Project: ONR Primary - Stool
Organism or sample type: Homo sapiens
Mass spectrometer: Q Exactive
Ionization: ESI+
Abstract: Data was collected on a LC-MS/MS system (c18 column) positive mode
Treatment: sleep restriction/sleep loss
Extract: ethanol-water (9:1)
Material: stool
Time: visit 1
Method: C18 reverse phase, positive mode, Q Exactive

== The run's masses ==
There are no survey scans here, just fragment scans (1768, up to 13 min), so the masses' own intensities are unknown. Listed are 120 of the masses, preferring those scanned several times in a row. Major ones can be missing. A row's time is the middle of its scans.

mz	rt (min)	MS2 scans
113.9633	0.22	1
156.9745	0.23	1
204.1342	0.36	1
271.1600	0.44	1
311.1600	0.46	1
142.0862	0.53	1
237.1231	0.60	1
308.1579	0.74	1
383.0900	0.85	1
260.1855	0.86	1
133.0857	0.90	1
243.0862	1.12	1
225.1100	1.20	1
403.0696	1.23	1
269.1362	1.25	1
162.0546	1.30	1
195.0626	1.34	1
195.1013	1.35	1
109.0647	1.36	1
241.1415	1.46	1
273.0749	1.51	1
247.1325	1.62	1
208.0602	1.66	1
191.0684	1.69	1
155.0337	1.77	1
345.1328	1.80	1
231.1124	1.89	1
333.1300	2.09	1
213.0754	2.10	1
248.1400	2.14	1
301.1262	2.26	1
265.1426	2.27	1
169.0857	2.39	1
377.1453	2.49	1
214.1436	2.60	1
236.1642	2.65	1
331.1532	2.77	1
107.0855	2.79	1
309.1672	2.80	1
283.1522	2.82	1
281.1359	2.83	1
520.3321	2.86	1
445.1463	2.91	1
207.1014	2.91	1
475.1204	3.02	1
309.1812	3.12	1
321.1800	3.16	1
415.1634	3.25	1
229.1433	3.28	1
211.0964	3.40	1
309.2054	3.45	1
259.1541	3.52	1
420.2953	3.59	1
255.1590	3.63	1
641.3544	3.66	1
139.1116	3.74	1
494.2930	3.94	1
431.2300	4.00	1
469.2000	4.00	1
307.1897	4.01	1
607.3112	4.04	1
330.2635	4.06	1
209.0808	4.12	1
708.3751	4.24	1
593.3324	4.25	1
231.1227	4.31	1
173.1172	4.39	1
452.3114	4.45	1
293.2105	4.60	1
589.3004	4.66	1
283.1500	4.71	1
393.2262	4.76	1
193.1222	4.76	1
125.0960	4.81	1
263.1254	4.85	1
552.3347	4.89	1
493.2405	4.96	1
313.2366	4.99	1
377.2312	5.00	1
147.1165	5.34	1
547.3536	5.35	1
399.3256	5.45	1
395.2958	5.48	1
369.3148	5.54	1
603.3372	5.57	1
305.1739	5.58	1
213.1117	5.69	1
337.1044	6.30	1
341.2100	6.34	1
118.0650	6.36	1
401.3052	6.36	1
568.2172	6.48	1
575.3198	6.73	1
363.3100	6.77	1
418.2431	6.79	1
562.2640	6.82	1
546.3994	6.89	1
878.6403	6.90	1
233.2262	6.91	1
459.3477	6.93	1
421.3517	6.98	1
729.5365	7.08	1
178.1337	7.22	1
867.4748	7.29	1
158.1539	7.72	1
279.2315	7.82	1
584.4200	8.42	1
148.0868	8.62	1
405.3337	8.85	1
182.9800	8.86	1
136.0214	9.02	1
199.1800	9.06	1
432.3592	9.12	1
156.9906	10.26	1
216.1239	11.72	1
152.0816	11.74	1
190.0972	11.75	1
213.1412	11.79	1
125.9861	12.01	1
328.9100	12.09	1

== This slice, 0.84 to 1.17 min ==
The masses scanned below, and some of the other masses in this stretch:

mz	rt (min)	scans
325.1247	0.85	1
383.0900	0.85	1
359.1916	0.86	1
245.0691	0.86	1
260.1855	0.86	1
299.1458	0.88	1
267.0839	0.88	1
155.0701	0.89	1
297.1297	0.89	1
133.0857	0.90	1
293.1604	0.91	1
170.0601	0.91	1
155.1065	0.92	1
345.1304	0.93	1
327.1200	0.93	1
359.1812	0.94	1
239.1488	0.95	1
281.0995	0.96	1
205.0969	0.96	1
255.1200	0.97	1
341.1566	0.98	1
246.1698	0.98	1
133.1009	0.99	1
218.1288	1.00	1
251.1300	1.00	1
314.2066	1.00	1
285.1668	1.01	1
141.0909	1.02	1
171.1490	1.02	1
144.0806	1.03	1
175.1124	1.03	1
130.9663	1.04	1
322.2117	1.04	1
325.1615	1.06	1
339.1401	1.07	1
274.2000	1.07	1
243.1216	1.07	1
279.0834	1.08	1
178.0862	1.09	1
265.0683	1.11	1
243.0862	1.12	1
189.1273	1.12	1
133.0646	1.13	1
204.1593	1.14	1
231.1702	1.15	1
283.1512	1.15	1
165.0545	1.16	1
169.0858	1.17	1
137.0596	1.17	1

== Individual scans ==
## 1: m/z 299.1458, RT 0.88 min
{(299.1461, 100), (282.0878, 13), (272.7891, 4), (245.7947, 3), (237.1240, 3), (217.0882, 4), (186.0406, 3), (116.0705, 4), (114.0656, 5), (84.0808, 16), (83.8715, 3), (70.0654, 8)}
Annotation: Low-mass fragments fit 116.0705 C5H10NO2+, 114.0656 C4H8N3O+, 84.0808 C5H10N+, 70.0654 C4H8N+. Commonly read as 84.0808 (lysine or pipecolate immonium), 70.0654 (proline immonium), though other structures fit. No formula scored well. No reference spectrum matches.

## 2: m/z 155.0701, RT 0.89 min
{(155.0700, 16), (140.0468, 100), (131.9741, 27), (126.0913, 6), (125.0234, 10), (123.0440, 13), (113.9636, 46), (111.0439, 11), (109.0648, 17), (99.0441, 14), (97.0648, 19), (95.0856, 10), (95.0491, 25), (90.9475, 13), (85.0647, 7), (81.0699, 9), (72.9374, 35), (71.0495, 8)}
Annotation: C8H11O3+; most likely C8H10O3 as [M+H]+. No structure assigned. Estimated probability 0.97.
Structure candidates for C8H10O3 [M+H]+, most likely first: 39% Syringol, COc1cccc(OC)c1O; 6% 2,5-Dimethoxyphenol, COc1ccc(OC)c(O)c1; 4% 2,4-Dimethoxyphenol, COc1ccc(O)c(OC)c1; 51% not listed

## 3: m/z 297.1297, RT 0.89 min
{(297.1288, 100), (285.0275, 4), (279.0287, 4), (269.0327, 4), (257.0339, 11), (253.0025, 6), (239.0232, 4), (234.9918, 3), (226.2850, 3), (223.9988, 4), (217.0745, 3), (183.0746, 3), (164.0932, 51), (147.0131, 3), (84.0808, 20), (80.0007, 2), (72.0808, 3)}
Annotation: Low-mass fragments fit 164.0932 C7H10N5+, 84.0808 C5H10N+, 72.0808 C4H10N+. Commonly read as 84.0808 (lysine or pipecolate immonium), though other structures fit. No formula scored well. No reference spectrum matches.

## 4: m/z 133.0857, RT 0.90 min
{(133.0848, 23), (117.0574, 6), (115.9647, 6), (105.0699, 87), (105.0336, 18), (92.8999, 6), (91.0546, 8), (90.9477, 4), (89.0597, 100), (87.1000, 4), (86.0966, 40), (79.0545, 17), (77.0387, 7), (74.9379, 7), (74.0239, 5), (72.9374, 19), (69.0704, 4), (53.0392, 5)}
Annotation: Losses from the precursor: 3 H2O to 79.0545. Low-mass fragments fit 89.0597 C4H9O2+, 74.0239 C2H4NO2+. Commonly read as 89.0597 (polyethylene glycol unit), though other structures fit. No formula scored well. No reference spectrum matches.

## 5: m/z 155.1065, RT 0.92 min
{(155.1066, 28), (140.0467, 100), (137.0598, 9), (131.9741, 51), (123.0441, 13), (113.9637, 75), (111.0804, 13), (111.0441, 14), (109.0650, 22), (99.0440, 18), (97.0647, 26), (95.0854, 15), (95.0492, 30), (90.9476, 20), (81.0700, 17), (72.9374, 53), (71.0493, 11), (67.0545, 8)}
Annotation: Losses from the precursor: C2H6O to 109.0650, C4H8 to 99.0440, C2H4O2 to 95.0854. C9H15O2+; most likely C9H14O2 as [M+H]+. No structure assigned. Much of the strong signal is not assigned to this ion.

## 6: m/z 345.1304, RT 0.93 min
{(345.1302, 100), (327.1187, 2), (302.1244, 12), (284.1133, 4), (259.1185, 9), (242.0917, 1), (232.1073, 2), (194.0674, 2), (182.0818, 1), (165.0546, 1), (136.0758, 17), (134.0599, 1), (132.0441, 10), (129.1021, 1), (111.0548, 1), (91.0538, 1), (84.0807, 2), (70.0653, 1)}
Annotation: Losses from the precursor: HNCO to 302.1244. Low-mass fragments fit 136.0758 C8H10NO+, 111.0548 C5H7N2O+, 91.0538 C7H7+, 84.0807 C5H10N+, 70.0653 C4H8N+. Commonly read as 136.0758 (tyrosine immonium), though other structures fit. Tentative formulas, best first: C15H17N6O4+, score 0.64. The first would be C15H16N6O4 as [M+H]+. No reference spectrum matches.

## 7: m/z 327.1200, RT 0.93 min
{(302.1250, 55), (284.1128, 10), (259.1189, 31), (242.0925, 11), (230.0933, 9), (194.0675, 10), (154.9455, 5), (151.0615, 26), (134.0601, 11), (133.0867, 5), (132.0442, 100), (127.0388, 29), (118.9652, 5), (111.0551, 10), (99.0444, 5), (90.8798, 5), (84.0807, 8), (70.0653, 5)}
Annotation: Low-mass fragments fit 151.0615 C6H7N4O+, 127.0388 C6H7O3+, 111.0551 C5H7N2O+, 84.0807 C5H10N+, 70.0653 C4H8N+. No formula scored well. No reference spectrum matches.

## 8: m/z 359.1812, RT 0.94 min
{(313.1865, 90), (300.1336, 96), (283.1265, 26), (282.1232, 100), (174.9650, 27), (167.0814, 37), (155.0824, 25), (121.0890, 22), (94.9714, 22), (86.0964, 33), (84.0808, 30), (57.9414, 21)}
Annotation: Low-mass fragments fit 167.0814 C8H11N2O2+, 86.0964 C5H12N+, 84.0808 C5H10N+. Commonly read as 86.0964 (leucine or isoleucine immonium), 84.0808 (lysine or pipecolate immonium), though other structures fit. No formula scored well. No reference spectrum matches.

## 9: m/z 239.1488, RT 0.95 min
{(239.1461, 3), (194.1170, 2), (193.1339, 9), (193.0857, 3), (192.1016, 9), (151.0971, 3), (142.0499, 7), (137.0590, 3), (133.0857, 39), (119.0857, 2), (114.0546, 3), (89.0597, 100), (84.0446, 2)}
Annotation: [M+H]+ of C10H22O6; best candidate, uncertain: pentaethylene glycol, OCCOCCOCCOCCOCCO. Estimated probability 0.61.
Structure candidates for C10H22O6 [M+H]+, most likely first: 61% pentaethylene glycol, OCCOCCOCCOCCOCCO; 39% not listed

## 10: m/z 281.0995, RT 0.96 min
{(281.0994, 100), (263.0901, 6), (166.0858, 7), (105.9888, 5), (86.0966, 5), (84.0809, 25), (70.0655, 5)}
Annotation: Losses from the precursor: H2O to 263.0901. Low-mass fragments fit 86.0966 C5H12N+, 84.0809 C5H10N+, 70.0655 C4H8N+. Commonly read as 86.0966 (leucine or isoleucine immonium), 84.0809 (lysine or pipecolate immonium), 70.0655 (proline immonium), though other structures fit. No formula scored well. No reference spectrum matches.

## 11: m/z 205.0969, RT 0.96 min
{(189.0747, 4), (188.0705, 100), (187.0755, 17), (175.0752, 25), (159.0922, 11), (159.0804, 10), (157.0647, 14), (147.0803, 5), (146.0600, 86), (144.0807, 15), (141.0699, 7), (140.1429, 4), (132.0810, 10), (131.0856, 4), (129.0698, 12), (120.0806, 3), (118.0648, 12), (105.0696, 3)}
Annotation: Formula C11H12N2O2, ion [M+H]+. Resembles Tryptophan (O=C(O)C(N)Cc1c[nH]c2ccccc12) but not peak for peak; possibly an isomer. Could also be O=C(O)CNCc1c[nH]c2ccccc12. Compound class: Organoheterocyclic compounds / Indoles and derivatives.

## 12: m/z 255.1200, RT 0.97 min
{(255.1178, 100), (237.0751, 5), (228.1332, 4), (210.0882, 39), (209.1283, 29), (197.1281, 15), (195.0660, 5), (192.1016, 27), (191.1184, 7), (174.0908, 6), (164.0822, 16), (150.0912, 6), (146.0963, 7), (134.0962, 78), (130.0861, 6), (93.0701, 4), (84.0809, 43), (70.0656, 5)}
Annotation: Low-mass fragments fit 150.0912 C9H12NO+, 146.0963 C10H12N+, 134.0962 C9H12N+, 130.0861 C6H12NO2+, 84.0809 C5H10N+. Commonly read as 84.0809 (lysine or pipecolate immonium), though other structures fit. No formula scored well. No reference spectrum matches.

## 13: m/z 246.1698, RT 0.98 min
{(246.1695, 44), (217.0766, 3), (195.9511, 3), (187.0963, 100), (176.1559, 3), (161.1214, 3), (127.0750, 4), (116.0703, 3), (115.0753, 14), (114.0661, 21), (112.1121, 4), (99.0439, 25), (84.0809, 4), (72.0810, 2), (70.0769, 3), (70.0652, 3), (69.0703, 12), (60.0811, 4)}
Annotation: Losses from the precursor: C3H9N to 187.0963. C12H24NO4+; most likely C12H24NO4 as [M]+. No structure assigned. Estimated probability 0.85. Class: Organonitrogen compounds.

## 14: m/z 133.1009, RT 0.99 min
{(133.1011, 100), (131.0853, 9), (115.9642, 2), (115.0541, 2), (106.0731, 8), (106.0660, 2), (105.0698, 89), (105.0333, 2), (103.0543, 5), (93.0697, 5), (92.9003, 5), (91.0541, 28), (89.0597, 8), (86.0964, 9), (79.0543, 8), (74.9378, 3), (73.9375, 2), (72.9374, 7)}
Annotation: Losses from the precursor: C2H4 to 105.0698, C3H6 to 91.0541. Low-mass fragments fit 131.0853 C10H11+, 105.0698 C8H9+, 103.0543 C8H7+, 91.0541 C7H7+, 79.0543 C6H7+. Commonly read as 91.0541 (benzyl or tropylium), though other structures fit. No formula scored well. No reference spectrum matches.

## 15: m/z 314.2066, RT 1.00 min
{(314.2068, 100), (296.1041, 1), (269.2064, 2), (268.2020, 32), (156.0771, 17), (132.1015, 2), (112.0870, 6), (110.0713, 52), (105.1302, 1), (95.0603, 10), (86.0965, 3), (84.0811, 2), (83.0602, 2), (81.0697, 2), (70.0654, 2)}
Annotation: Ion formula C15H28N3O4+; adduct and structure open. Estimated probability 0.99.

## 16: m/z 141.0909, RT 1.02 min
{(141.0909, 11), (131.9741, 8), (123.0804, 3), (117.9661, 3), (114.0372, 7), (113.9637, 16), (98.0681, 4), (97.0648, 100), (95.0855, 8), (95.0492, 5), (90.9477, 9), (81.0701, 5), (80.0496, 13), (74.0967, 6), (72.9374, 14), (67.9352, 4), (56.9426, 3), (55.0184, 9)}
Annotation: Ion formula C8H13O2+; adduct and structure open. Estimated probability 1.00.
Structure candidates for C8H12O2 [M+H]+, most likely first: 23% ethenyl hex-2-enoate, C=COC(=O)C=CCCC; 7% 6-ethenoxyhex-1-en-3-one, C=COCCCC(=O)C=C; 5% CCCC=CC(=O)CC=O (in silico); 4% 5-oxooct-6-enal, CC=CC(=O)CCCC=O; 4% ethenyl 4-methylpent-2-enoate, C=COC(=O)C=CC(C)C; 57% not listed

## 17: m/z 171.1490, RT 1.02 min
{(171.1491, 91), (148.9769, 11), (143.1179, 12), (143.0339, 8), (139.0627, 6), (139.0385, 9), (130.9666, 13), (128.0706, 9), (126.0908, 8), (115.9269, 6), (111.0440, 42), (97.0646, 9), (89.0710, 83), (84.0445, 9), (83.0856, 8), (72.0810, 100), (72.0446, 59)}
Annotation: C9H19N2O+; most likely C9H18N2O as [M+H]+. No structure assigned. Estimated probability 0.93.
Structure candidates for C9H18N2O [M+H]+, most likely first: 16% 3-Cyclohexyl-1,1-dimethylurea, CN(C)C(=O)NC1CCCCC1; 84% not listed

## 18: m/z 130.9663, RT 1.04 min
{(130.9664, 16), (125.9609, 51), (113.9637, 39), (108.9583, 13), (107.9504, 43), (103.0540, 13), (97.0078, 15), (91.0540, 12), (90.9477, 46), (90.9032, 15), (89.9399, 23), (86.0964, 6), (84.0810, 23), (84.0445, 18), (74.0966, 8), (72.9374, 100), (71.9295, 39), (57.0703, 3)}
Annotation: Reads as inorganic or metal-containing ion. Estimated probability 0.80.

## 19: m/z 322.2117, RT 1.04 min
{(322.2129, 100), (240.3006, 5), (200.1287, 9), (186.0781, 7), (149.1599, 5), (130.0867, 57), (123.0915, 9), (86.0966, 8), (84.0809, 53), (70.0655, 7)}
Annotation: Tentative composition C17H28N3O3+. Estimated probability 0.69.

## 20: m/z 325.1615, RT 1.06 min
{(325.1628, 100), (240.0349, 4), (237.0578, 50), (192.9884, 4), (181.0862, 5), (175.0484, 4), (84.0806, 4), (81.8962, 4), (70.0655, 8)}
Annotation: Low-mass fragments fit 84.0806 C5H10N+, 70.0655 C4H8N+. Commonly read as 70.0655 (proline immonium), though other structures fit. No formula scored well. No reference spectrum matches.

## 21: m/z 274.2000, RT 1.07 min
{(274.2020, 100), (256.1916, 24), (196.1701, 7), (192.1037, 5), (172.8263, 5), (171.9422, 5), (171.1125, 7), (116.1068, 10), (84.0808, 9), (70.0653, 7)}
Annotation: Tentative composition C14H28NO4+. This scan alone may not settle the call. Estimated probability 0.75.

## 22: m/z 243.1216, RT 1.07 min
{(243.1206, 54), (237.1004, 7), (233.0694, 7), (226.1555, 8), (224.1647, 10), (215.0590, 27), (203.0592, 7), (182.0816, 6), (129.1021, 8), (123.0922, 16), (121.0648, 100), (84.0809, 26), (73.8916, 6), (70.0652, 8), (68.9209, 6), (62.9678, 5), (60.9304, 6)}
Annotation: Low-mass fragments fit 123.0922 C7H11N2+, 121.0648 C8H9O+, 84.0809 C5H10N+, 70.0652 C4H8N+. Commonly read as 84.0809 (lysine or pipecolate immonium), though other structures fit. No formula scored well. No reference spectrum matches.

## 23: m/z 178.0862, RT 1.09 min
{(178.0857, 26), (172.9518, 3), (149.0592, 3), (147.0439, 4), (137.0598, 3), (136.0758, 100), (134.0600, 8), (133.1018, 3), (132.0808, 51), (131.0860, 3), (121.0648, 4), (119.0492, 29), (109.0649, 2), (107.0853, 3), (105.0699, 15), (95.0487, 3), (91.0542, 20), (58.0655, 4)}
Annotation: Ion formula C10H12NO2+; adduct and structure open. Estimated probability 0.99.

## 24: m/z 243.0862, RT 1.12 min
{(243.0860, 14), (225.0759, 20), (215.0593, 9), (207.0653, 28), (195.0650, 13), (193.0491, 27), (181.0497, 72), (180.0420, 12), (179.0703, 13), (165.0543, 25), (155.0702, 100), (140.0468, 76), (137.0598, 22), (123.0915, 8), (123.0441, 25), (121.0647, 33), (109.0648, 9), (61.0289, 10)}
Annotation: C11H15O6+; most likely C11H14O6 as [M+H]+. No structure assigned. Estimated probability 0.98. Class: Organooxygen compounds.
Structure candidates for C11H14O6 [M+H]+, most likely first: 48% 2,3-dihydroxy-1-(4-hydroxy-3,5-dimethoxyphenyl)propan-1-one, COc1cc(C(=O)C(O)CO)cc(OC)c1O; 4% methyl 2-hydroxy-2-(4-hydroxy-3,5-dimethoxyphenyl)acetate, COC(=O)C(O)c1cc(OC)c(O)c(OC)c1; 48% not listed

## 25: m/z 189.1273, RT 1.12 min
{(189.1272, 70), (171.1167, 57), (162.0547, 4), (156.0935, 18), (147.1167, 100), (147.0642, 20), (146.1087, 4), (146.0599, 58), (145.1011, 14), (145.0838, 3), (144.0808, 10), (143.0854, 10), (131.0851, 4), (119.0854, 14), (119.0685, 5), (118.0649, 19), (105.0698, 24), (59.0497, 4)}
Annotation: Ion formula C13H17O+; adduct and structure open. Estimated probability 1.00.

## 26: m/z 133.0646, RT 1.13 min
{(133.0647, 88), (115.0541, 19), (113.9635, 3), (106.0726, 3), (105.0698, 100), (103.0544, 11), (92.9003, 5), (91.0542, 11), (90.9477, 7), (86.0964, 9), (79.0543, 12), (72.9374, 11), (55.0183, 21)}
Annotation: Ion formula C9H9O+; adduct and structure open. Estimated probability 1.00.

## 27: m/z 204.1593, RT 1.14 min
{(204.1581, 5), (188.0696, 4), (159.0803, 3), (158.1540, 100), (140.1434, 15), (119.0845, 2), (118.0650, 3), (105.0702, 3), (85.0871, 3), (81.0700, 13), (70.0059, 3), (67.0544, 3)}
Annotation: C10H22NO3+; most likely C10H21NO3 as [M+H]+. No structure assigned. Estimated probability 0.98. Class: Carboxylic acids and derivatives.
Structure candidates for C10H21NO3 [M+H]+, most likely first: 17% NC(CCCCCCCCO)C(=O)O (in silico); 83% not listed

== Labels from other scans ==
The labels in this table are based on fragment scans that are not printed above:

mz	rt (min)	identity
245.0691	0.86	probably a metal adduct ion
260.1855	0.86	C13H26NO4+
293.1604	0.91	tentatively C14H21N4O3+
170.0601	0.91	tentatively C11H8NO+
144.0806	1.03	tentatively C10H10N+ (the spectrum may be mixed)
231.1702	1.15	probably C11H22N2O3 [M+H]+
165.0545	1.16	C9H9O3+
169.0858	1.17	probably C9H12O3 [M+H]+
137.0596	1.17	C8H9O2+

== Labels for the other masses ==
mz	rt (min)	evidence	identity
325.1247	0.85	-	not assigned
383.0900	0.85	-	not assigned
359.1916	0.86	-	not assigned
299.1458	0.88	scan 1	not assigned
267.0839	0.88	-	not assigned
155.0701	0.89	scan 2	probably C8H10O3 [M+H]+
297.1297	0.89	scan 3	not assigned
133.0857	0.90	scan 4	not assigned
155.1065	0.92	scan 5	probably C9H14O2 [M+H]+ (the spectrum may be mixed)
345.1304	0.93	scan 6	not assigned
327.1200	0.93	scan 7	not assigned
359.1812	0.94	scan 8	not assigned
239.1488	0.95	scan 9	tentatively pentaethylene glycol, C10H22O6 [M+H]+, usually a lab contaminant
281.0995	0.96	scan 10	not assigned
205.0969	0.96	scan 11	tentatively Tryptophan or an isomer, C11H12N2O2 [M+H]+
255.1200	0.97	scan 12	not assigned
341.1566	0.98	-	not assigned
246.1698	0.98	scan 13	probably C12H24NO4 [M]+
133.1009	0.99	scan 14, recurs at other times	not assigned (perhaps background, or a peak's tail)
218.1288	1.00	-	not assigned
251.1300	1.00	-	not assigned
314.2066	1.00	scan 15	C15H28N3O4+
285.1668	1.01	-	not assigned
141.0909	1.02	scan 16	C8H13O2+
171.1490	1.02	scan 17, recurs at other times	probably C9H18N2O [M+H]+ (perhaps background, or a peak's tail)
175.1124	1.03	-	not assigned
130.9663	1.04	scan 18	probably an inorganic or metal-containing ion
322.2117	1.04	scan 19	tentatively C17H28N3O3+
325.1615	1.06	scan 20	not assigned
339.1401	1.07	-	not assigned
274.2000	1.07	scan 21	tentatively C14H28NO4+
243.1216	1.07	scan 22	not assigned
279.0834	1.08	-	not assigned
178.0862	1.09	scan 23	C10H12NO2+
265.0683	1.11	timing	probably [M+Na]+ of the molecule that gives 243.0862 (C11H14O6)
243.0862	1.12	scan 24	probably C11H14O6 [M+H]+
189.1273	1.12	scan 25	C13H17O+
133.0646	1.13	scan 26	C9H9O+
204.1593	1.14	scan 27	probably C10H21NO3 [M+H]+
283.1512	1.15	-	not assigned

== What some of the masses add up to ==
- At 1.12 min, 2 masses probably come from one molecule, C11H14O6: 243.0862 [M+H]+ and 265.0683 [M+Na]+.